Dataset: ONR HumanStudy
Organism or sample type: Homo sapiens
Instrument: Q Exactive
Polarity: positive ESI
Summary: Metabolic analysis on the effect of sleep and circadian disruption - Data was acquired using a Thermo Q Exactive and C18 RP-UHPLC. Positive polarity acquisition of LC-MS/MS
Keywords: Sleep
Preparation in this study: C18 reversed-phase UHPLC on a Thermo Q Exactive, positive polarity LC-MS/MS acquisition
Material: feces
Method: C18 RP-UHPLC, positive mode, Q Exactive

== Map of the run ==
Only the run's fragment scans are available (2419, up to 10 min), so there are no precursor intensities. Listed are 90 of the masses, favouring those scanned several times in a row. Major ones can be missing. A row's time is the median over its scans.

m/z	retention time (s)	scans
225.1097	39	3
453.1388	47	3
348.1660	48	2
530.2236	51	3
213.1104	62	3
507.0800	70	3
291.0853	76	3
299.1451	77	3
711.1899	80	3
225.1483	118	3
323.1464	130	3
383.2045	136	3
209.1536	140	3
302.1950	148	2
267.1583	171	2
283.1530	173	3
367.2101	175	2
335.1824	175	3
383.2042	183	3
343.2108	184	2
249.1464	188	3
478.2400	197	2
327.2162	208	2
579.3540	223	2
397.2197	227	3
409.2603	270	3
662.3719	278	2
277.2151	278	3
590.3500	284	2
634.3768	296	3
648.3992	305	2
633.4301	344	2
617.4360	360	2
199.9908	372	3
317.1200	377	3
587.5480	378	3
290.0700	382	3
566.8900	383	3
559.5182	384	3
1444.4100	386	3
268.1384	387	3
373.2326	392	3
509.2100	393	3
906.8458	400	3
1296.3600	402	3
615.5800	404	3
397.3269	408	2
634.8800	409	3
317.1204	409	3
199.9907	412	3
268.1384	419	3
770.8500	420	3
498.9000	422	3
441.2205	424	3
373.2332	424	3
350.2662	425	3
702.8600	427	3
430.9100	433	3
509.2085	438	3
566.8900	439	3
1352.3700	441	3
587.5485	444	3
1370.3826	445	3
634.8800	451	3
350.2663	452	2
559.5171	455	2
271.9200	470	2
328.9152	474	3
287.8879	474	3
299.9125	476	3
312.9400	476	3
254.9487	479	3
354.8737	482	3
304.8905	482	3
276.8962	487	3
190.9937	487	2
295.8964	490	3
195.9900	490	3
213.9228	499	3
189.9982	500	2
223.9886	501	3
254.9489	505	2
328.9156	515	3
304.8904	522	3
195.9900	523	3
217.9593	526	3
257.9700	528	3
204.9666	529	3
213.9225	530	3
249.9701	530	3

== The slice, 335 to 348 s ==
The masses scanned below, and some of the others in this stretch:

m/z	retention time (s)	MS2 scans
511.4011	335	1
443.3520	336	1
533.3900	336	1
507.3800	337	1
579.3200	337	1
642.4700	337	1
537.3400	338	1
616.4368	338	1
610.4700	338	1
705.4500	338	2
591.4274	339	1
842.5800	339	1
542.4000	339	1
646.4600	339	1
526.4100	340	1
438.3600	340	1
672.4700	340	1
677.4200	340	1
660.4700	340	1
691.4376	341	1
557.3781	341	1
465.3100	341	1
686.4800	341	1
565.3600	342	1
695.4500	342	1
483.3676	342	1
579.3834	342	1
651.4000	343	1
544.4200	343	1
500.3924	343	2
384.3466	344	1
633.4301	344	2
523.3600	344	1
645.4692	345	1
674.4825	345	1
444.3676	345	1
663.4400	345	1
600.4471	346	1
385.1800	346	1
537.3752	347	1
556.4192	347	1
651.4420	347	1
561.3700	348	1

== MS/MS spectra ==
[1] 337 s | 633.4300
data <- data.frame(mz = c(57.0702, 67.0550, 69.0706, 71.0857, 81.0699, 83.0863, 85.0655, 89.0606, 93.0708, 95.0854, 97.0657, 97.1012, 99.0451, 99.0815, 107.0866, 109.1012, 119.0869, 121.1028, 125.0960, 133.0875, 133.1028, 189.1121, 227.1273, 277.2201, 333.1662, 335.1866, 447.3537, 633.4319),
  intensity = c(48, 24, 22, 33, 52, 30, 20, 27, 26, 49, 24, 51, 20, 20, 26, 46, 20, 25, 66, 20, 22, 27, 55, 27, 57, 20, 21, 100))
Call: Small ions: 109.1012 C8H13+, 107.0866 C8H11+, 99.0815 C6H11O+, 99.0451 C5H7O2+, 97.1012 C7H13+, 97.0657 C6H9O+, 95.0854 C7H11+, 93.0708 C7H9+, 89.0606 C4H9O2+, 85.0655 C5H9O+, 83.0863 C6H11+, 81.0699 C6H9+, 71.0857 C5H11+, 69.0706 C5H9+, 67.0550 C5H7+, 57.0702 C4H9+. Possible markers: 89.0606 (polyethylene glycol unit).

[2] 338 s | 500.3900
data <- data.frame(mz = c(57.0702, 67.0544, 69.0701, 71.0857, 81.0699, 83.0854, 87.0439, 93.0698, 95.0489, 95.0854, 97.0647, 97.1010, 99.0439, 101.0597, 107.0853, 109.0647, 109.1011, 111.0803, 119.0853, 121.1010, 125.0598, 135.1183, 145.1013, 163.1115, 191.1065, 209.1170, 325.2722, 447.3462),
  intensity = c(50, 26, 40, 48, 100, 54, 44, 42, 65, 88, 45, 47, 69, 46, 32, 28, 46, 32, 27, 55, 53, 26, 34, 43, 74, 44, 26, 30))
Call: Small ions: 145.1013 C11H13+, 119.0853 C9H11+, 109.1011 C8H13+, 107.0853 C8H11+, 97.1010 C7H13+, 95.0854 C7H11+, 93.0698 C7H9+, 87.0439 C4H7O2+, 83.0854 C6H11+, 81.0699 C6H9+, 71.0857 C5H11+, 69.0701 C5H9+, 67.0544 C5H7+, 57.0702 C4H9+.

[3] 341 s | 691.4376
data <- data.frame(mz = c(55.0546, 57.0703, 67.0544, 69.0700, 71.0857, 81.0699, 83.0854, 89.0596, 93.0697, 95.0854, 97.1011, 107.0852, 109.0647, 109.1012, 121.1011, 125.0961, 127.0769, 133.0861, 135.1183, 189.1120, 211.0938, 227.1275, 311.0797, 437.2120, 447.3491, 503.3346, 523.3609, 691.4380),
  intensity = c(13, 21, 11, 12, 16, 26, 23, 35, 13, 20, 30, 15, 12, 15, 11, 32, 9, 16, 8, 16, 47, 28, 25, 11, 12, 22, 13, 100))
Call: Tentative composition C37H64NaO10+.
Peak formulas, by exact mass: 55.0546 C4H7+ | 57.0703 C4H9+ | 67.0544 C5H7+ | 69.0700 C5H9+ | 71.0857 C5H11+ | 81.0699 C6H9+ | 83.0854 C6H11+ | 93.0697 C7H9+ | 95.0854 C7H11+ | 97.1011 C7H13+ | 107.0852 C8H11+ | 109.0647 C7H9O+ | 109.1012 C8H13+ | 189.1120 C9H17O4+ | 211.0938 C9H16NaO4+ | 227.1275 C12H19O4+ | 437.2120 C21H34NaO8+ | 447.3491 C28H47O4+ | 691.4380 C37H64NaO10+ precursor

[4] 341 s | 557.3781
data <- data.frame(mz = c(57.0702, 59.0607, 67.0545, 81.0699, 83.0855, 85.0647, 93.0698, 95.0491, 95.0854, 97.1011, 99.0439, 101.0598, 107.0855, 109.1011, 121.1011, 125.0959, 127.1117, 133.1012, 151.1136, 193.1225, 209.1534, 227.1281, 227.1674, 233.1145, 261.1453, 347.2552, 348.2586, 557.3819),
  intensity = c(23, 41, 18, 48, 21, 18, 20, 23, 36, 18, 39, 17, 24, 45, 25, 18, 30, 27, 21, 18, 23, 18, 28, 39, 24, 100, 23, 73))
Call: Candidate ion formulas, none certain: C29H53N2O8+ 0.24. Small ions: 133.1012 C10H13+, 109.1011 C8H13+, 107.0855 C8H11+, 97.1011 C7H13+, 95.0854 C7H11+, 93.0698 C7H9+, 83.0855 C6H11+, 81.0699 C6H9+, 67.0545 C5H7+, 59.0607 C2H7N2+, 57.0702 C4H9+.

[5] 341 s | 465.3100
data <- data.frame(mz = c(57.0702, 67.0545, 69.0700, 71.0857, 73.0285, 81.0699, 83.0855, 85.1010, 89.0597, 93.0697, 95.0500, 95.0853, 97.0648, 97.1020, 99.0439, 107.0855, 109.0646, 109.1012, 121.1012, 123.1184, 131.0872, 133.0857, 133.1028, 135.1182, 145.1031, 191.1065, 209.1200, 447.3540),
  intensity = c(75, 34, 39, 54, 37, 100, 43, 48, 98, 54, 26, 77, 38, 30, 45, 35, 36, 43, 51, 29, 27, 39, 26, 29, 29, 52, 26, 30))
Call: Small ions: 109.1012 C8H13+, 107.0855 C8H11+, 97.1020 C7H13+, 95.0853 C7H11+, 95.0500 C6H7O+, 93.0697 C7H9+, 89.0597 C4H9O2+, 85.1010 C6H13+, 83.0855 C6H11+, 81.0699 C6H9+, 73.0285 C3H5O2+, 71.0857 C5H11+, 69.0700 C5H9+, 67.0545 C5H7+, 57.0702 C4H9+. Possible markers: 89.0597 (polyethylene glycol unit).

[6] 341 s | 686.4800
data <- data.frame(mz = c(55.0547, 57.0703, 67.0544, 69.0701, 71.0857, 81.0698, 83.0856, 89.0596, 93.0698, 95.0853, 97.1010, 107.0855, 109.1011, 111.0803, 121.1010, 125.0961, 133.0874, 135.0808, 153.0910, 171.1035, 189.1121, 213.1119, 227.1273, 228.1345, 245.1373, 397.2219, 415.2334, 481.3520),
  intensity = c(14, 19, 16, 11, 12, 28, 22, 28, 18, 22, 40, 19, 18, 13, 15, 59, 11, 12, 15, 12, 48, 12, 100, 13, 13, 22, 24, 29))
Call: Tentative composition C37H68NO10+.
Peak formulas, by exact mass: 55.0547 C4H7+ | 57.0703 C4H9+ | 67.0544 C5H7+ | 69.0701 C5H9+ | 71.0857 C5H11+ | 81.0698 C6H9+ | 83.0856 C6H11+ | 93.0698 C7H9+ | 95.0853 C7H11+ | 97.1010 C7H13+ | 107.0855 C8H11+ | 109.1011 C8H13+ | 111.0803 C7H11O+ | 135.0808 C9H11O+ | 153.0910 C9H13O2+ | 171.1035 C12H13N+• | 189.1121 C9H17O4+ | 213.1119 C11H17O4+ | 227.1273 C12H19O4+ | 245.1373 C12H21O5+ | 397.2219 C21H33O7+ | 415.2334 C21H35O8+ | 481.3520 C28H49O6+

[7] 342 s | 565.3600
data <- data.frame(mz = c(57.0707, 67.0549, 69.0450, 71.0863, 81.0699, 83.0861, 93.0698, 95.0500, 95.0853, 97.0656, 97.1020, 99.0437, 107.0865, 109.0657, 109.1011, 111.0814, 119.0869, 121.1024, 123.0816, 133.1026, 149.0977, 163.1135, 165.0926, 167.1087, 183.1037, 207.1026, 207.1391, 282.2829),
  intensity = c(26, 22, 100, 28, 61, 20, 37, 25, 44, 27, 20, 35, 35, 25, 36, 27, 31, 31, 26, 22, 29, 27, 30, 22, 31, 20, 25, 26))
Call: Small ions: 111.0814 C7H11O+, 109.1011 C8H13+, 109.0657 C7H9O+, 107.0865 C8H11+, 97.1020 C7H13+, 97.0656 C6H9O+, 95.0853 C7H11+, 95.0500 C6H7O+, 93.0698 C7H9+, 83.0861 C6H11+, 81.0699 C6H9+, 71.0863 C5H11+, 69.0450 C3H5N2+, 67.0549 C5H7+, 57.0707 C4H9+.

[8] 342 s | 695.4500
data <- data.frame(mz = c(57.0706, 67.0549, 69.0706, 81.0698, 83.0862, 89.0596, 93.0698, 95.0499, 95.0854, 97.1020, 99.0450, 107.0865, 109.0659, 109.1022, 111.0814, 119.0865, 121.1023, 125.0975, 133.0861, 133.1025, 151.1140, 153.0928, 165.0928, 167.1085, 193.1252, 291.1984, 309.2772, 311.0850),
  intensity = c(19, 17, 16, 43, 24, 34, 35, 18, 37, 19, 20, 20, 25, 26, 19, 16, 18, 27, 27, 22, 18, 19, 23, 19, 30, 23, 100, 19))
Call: Small ions: 119.0865 C9H11+, 111.0814 C7H11O+, 109.1022 C8H13+, 109.0659 C7H9O+, 107.0865 C8H11+, 99.0450 C5H7O2+, 97.1020 C7H13+, 95.0854 C7H11+, 95.0499 C6H7O+, 93.0698 C7H9+, 89.0596 C4H9O2+, 83.0862 C6H11+, 81.0698 C6H9+, 69.0706 C5H9+, 67.0549 C5H7+, 57.0706 C4H9+. Possible markers: 89.0596 (polyethylene glycol unit).

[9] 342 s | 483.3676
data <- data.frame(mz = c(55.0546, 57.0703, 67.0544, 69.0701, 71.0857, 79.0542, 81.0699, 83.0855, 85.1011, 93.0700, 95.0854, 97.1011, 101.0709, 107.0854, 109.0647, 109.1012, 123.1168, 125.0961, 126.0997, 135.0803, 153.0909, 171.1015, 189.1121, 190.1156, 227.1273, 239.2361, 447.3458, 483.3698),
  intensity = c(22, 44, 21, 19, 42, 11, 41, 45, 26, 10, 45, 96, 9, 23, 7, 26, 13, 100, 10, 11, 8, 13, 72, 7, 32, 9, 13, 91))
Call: Tentative composition C28H51O6+. May be an in-source fragment.
Peak formulas, by exact mass: 55.0546 C4H7+ | 57.0703 C4H9+ | 67.0544 C5H7+ | 69.0701 C5H9+ | 71.0857 C5H11+ | 79.0542 C6H7+ | 81.0699 C6H9+ | 83.0855 C6H11+ | 85.1011 C6H13+ | 93.0700 C7H9+ | 95.0854 C7H11+ | 97.1011 C7H13+ | 107.0854 C8H11+ | 109.0647 C7H9O+ | 109.1012 C8H13+ | 123.1168 C9H15+ | 135.0803 C9H11O+ | 153.0909 C9H13O2+ | 171.1015 C9H15O3+ | 189.1121 C9H17O4+ | 227.1273 C12H19O4+ | 239.2361 C16H31O+ | 447.3458 C28H47O4+ (loss of 2 H2O) | 483.3698 C28H51O6+ precursor

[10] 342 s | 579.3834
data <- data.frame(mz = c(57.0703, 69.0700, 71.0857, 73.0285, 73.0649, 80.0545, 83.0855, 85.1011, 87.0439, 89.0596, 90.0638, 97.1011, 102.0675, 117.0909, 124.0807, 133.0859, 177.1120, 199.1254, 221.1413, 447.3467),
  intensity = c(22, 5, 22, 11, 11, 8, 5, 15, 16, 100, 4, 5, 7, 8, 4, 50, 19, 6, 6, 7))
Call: Tentative composition C31H56NaO8+. This scan alone may not settle the call.
Peak formulas, by exact mass: 57.0703 C4H9+ | 69.0700 C5H9+ | 71.0857 C5H11+ | 73.0285 C3H5O2+ | 73.0649 C4H9O+ | 83.0855 C6H11+ | 85.1011 C6H13+ | 87.0439 C4H7O2+ | 97.1011 C7H13+ | 117.0909 C6H13O2+

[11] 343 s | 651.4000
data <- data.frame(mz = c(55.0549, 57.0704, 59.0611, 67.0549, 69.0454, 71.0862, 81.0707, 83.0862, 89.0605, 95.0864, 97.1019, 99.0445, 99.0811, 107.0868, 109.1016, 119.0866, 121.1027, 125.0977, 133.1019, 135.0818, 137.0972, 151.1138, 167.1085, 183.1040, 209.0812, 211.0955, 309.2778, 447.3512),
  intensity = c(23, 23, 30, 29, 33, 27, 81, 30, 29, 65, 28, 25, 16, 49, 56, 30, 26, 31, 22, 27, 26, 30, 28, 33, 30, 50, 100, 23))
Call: Small ions: 137.0972 C9H13O+, 133.1019 C10H13+, 119.0866 C9H11+, 109.1016 C8H13+, 99.0811 C6H11O+, 99.0445 C5H7O2+, 97.1019 C7H13+, 95.0864 C7H11+, 89.0605 C4H9O2+, 83.0862 C6H11+, 81.0707 C6H9+, 71.0862 C5H11+, 69.0454 C3H5N2+, 67.0549 C5H7+, 59.0611 C2H7N2+, 57.0704 C4H9+, 55.0549 C4H7+. Possible markers: 89.0605 (polyethylene glycol unit).

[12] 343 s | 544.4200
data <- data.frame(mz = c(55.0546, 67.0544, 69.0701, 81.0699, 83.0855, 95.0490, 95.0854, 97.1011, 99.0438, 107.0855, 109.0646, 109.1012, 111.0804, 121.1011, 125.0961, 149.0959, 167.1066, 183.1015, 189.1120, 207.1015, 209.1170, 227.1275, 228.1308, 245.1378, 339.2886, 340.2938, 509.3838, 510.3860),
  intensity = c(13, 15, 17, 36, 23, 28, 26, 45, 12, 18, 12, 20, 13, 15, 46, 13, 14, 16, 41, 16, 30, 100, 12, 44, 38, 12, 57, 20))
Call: Tentative composition C30H58NO7+.
Peak formulas, by exact mass: 55.0546 C4H7+ | 67.0544 C5H7+ | 69.0701 C5H9+ | 81.0699 C6H9+ | 83.0855 C6H11+ | 95.0490 C6H7O+ | 95.0854 C7H11+ | 97.1011 C7H13+ | 99.0438 C5H7O2+ | 107.0855 C8H11+ | 109.0646 C7H9O+ | 109.1012 C8H13+ | 111.0804 C7H11O+ | 149.0959 C10H13O+ | 167.1066 C10H15O2+ | 183.1015 C10H15O3+ | 189.1120 C9H17O4+ | 207.1015 C12H15O3+ | 209.1170 C12H17O3+ | 227.1275 C12H19O4+ | 245.1378 C12H21O5+ | 339.2886 C21H39O3+ | 509.3838 C30H53O6+ (loss of H2O + NH3)

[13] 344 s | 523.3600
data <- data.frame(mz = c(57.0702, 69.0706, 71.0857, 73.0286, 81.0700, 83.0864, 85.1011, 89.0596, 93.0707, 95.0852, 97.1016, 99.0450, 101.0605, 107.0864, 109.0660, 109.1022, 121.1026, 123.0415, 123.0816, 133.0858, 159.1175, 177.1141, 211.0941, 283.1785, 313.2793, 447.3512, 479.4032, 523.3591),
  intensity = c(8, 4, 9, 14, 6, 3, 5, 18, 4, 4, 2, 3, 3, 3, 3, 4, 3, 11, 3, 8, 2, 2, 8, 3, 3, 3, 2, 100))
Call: Tentative composition C28H52NaO7+.
Peak formulas, by exact mass: 57.0702 C4H9+ | 69.0706 C5H9+ | 71.0857 C5H11+ | 73.0286 C3H5O2+ | 81.0700 C6H9+ | 83.0864 C6H11+ | 85.1011 C6H13+ | 93.0707 C7H9+ | 95.0852 C7H11+ | 97.1016 C7H13+ | 99.0450 C5H7O2+ | 101.0605 C5H9O2+ | 107.0864 C8H11+ | 109.1022 C8H13+ | 123.0415 C5H8NaO2+ | 159.1175 C12H15+ | 211.0941 C9H16NaO4+ | 523.3591 C28H52NaO7+ precursor

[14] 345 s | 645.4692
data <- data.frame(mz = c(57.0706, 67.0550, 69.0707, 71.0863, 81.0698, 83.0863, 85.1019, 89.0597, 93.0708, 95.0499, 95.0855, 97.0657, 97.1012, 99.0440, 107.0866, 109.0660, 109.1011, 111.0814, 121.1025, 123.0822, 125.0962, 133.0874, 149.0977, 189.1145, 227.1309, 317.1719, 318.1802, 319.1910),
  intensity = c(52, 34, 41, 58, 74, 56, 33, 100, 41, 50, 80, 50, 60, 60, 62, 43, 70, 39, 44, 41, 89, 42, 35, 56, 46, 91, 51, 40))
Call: Small ions: 111.0814 C7H11O+, 109.1011 C8H13+, 109.0660 C7H9O+, 107.0866 C8H11+, 97.1012 C7H13+, 97.0657 C6H9O+, 95.0855 C7H11+, 95.0499 C6H7O+, 93.0708 C7H9+, 89.0597 C4H9O2+, 85.1019 C6H13+, 83.0863 C6H11+, 81.0698 C6H9+, 71.0863 C5H11+, 69.0707 C5H9+, 67.0550 C5H7+, 57.0706 C4H9+. Possible markers: 89.0597 (polyethylene glycol unit).

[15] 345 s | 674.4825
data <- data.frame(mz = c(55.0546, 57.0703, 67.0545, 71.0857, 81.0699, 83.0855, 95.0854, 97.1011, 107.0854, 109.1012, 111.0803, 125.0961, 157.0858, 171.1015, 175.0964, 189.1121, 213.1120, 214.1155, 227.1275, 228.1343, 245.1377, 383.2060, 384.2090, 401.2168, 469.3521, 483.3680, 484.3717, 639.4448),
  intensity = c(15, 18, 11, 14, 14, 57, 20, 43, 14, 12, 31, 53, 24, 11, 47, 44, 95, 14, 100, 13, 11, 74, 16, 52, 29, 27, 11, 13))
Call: Tentative composition C36H68NO10+.
Peak formulas, by exact mass: 55.0546 C4H7+ | 57.0703 C4H9+ | 67.0545 C5H7+ | 71.0857 C5H11+ | 81.0699 C6H9+ | 83.0855 C6H11+ | 95.0854 C7H11+ | 97.1011 C7H13+ | 107.0854 C8H11+ | 109.1012 C8H13+ | 111.0803 C7H11O+ | 157.0858 C8H13O3+ | 171.1015 C9H15O3+ | 175.0964 C8H15O4+ | 189.1121 C9H17O4+ | 213.1120 C11H17O4+ | 227.1275 C12H19O4+ | 245.1377 C12H21O5+ | 401.2168 C20H33O8+ | 469.3521 C27H49O6+ | 483.3680 C28H51O6+ | 639.4448 C36H63O9+ (loss of H2O + NH3)

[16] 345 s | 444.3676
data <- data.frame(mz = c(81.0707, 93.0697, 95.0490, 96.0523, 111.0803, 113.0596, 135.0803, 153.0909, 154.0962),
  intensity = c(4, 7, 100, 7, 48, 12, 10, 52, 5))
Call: Tentative composition C25H50NO5+.
Peak formulas, by exact mass: 81.0707 C6H9+ | 93.0697 C7H9+ | 95.0490 C6H7O+ | 111.0803 C7H11O+ | 113.0596 C6H9O2+ | 135.0803 C9H11O+ | 153.0909 C9H13O2+

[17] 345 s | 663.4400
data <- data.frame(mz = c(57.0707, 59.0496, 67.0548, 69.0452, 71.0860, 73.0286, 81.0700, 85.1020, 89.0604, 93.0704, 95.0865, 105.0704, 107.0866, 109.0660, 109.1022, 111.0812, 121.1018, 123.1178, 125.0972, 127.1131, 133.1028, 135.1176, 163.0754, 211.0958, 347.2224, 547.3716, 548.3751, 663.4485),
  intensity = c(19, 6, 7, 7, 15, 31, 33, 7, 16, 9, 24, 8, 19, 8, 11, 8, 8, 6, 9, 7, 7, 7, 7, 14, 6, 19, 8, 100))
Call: Small ions: 135.1176 C10H15+, 123.1178 C9H15+, 111.0812 C7H11O+, 109.1022 C8H13+, 107.0866 C8H11+, 105.0704 C8H9+, 95.0865 C7H11+, 93.0704 C7H9+, 89.0604 C4H9O2+, 85.1020 C6H13+, 81.0700 C6H9+, 73.0286 C3H5O2+, 71.0860 C5H11+, 69.0452 C3H5N2+, 67.0548 C5H7+, 59.0496 C3H7O+, 57.0707 C4H9+. Possible markers: 89.0604 (polyethylene glycol unit).

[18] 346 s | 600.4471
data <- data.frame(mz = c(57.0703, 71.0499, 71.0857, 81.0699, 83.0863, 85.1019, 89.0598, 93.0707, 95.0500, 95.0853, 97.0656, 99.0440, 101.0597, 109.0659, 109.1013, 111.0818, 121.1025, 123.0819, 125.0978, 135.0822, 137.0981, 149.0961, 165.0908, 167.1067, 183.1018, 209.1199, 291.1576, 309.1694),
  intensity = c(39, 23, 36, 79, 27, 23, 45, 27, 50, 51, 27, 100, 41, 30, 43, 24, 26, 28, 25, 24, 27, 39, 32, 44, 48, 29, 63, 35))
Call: Candidate ion formulas, none certain: C33H62NO8+ 0.48. Small ions: 109.1013 C8H13+, 109.0659 C7H9O+, 97.0656 C6H9O+, 95.0853 C7H11+, 95.0500 C6H7O+, 93.0707 C7H9+, 89.0598 C4H9O2+, 85.1019 C6H13+, 83.0863 C6H11+, 81.0699 C6H9+, 71.0857 C5H11+, 71.0499 C4H7O+, 57.0703 C4H9+. Possible markers: 89.0598 (polyethylene glycol unit).

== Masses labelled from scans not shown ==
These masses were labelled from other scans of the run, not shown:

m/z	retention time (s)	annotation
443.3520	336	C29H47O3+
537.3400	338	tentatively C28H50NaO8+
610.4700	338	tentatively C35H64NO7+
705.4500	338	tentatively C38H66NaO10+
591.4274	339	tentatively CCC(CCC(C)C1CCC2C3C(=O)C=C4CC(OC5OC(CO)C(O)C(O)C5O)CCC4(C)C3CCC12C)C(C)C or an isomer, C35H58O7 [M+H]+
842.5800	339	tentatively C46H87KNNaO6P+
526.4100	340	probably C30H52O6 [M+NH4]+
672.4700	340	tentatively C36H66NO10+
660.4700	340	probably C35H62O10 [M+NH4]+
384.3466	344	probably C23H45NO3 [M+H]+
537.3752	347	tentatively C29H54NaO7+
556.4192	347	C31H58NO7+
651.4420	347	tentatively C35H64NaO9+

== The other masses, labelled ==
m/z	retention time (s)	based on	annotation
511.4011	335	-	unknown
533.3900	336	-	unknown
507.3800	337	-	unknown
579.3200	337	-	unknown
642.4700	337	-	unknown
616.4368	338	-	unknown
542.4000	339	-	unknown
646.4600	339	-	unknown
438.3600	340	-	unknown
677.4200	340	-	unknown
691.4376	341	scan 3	tentatively C37H64NaO10+
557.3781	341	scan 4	unknown
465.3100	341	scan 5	unknown
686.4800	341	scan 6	tentatively C37H68NO10+
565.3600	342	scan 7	unknown
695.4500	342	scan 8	unknown
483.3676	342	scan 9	tentatively C28H51O6+
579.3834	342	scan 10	tentatively C31H56NaO8+
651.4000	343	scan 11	unknown
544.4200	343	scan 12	tentatively C30H58NO7+
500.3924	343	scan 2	unknown
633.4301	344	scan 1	unknown
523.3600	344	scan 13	tentatively C28H52NaO7+
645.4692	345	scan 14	unknown
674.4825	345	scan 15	tentatively C36H68NO10+
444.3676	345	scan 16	tentatively C25H50NO5+
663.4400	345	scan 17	unknown
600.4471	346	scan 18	unknown
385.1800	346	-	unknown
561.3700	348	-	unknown